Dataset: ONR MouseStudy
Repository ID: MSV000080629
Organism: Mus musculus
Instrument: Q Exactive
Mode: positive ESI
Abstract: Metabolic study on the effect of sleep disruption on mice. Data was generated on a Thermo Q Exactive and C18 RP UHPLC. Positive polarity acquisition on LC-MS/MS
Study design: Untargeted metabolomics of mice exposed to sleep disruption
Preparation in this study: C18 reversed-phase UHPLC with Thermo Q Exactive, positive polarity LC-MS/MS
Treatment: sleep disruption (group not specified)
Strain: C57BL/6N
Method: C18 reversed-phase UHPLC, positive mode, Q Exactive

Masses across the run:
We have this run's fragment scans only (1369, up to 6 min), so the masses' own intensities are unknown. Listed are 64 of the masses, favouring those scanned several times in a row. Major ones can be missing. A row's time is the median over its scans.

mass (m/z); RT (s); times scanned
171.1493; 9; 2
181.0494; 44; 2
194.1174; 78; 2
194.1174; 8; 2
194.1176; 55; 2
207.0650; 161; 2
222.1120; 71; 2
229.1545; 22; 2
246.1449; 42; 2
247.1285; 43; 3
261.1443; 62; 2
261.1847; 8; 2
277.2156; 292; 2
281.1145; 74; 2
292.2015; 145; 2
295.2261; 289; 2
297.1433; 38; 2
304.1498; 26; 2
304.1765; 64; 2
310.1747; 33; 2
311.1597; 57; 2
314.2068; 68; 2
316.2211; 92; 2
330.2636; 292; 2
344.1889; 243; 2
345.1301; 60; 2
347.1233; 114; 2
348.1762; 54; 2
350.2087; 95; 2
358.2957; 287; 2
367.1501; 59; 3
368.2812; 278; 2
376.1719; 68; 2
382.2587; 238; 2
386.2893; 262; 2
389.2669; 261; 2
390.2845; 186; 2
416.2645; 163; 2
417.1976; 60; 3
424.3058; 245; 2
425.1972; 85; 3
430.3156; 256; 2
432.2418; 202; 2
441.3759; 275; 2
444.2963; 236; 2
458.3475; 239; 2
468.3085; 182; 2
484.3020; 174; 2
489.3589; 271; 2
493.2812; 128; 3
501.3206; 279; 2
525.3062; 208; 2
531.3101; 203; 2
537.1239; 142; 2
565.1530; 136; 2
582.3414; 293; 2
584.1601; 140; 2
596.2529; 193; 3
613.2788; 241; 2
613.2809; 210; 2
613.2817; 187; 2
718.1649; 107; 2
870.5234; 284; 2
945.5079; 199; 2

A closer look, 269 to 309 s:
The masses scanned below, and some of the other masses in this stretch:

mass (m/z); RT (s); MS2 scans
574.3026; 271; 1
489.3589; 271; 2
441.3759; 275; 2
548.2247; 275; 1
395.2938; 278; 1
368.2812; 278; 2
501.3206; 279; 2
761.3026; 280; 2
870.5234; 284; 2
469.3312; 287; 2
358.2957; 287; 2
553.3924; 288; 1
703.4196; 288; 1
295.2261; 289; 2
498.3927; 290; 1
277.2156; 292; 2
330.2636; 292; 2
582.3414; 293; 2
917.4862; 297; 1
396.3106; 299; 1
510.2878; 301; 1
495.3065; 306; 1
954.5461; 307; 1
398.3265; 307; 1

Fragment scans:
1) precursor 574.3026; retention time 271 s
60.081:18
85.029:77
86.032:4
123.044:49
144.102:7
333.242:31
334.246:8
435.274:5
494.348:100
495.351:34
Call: Likely formula C28H47NO9S ([M+H]+, ion C28H48NO9S+).
Peak assignments: 494.348 C28H48NO6+ loss of SO3 | 333.242 C21H33O3+ | 144.102 C7H14NO2+ | 123.044 C7H7O2+ | 85.029 C4H5O2+ | 60.081 C3H10N+
Possible structures for C28H47NO9S [M+H]+ (probability): 0.22 C[N+](C)(C)CC(CC(=O)[O-])OC(=O)CCCCCCCCCCCCCCc1cc(O)cc(OS(=O)(=O)O)c1 (in silico) | 0.78 not listed

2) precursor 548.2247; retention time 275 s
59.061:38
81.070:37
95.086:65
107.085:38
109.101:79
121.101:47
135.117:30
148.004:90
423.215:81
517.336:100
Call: By mass alone: 135.117 C10H15+, 121.101 C9H13+, 109.101 C8H13+, 107.085 C8H11+, 95.086 C7H11+, 81.070 C6H9+, 59.061 C2H7N2+.

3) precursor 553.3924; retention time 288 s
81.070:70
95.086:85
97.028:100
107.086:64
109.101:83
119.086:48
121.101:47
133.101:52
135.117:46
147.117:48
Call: Tentative formulas, best first: C28H57O10+, score 0.34. By mass alone: 147.117 C11H15+, 135.117 C10H15+, 133.101 C10H13+, 121.101 C9H13+, 119.086 C9H11+, 109.101 C8H13+, 107.086 C8H11+, 95.086 C7H11+, 81.070 C6H9+.

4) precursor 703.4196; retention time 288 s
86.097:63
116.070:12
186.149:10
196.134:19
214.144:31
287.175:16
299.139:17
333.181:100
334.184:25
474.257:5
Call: By mass alone: 116.070 C5H10NO2+, 86.097 C5H12N+.

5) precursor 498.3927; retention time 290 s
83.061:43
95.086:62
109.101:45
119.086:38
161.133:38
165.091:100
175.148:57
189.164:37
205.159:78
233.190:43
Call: Likely formula C32H51NO3 ([M+H]+, ion C32H52NO3+).
Peak assignments: 233.190 C16H25O+ | 205.159 C14H21O+ | 189.164 C14H21+ | 175.148 C13H19+ | 165.091 C10H13O2+ | 161.133 C12H17+ | 119.086 C9H11+ | 109.101 C8H13+ | 95.086 C7H11+

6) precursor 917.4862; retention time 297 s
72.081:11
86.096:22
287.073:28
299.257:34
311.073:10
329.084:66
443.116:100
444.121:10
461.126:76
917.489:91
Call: By mass alone: 86.096 C5H12N+, 72.081 C4H10N+. Often a marker: 86.096 (leucine or isoleucine immonium); isomers are possible.

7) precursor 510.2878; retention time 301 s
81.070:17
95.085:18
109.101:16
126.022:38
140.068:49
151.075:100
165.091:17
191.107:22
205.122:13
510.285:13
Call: Likely formula C27H43NO6S ([M+H]+, ion C27H44NO6S+).
Peak assignments: 510.285 C27H44NO6S+ (precursor) | 205.122 C13H17O2+ | 191.107 C12H15O2+ | 165.091 C10H13O2+ | 151.075 C9H11O2+ | 126.022 C2H8NO3S+ | 109.101 C8H13+ | 95.085 C7H11+ | 81.070 C6H9+
Possible structures for C27H43NO6S [M+H]+ (probability): 0.13 CC(=CCCC(C)CCCC1(C)CCc2cc(O)c(C)c(C)c2O1)CCC(=O)NCCS(=O)(=O)O (in silico) | 0.87 not listed

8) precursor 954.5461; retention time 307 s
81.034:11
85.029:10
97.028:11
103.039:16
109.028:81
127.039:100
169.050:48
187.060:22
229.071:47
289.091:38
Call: By mass alone: 103.039 C4H7O3+, 85.029 C4H5O2+.

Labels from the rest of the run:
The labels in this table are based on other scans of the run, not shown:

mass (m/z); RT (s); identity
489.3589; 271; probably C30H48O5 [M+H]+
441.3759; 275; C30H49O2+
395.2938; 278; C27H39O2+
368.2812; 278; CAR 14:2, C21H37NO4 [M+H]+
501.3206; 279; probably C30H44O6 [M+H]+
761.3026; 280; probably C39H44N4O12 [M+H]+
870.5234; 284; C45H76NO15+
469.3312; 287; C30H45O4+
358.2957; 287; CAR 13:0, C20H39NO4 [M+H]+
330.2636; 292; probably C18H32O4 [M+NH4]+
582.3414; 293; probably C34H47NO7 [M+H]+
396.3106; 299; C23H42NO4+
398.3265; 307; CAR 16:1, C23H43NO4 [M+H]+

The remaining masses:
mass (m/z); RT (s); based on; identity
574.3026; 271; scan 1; probably C28H47NO9S [M+H]+
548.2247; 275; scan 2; unknown
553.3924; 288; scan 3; unknown
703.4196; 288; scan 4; unknown
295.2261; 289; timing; probably [M+H-H2O]+ of the molecule that gives 330.2636 (C18H32O4)
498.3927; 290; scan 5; probably C32H51NO3 [M+H]+
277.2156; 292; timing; probably [M+H-2H2O]+ of the molecule that gives 330.2636 (C18H32O4)
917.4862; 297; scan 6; unknown
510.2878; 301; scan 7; probably C27H43NO6S [M+H]+
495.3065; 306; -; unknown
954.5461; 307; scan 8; unknown

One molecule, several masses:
- At 292 s, 3 masses probably come from one molecule, C18H32O4: 330.2636 [M+NH4]+, 295.2261 [M+H-H2O]+ and 277.2156 [M+H-2H2O]+.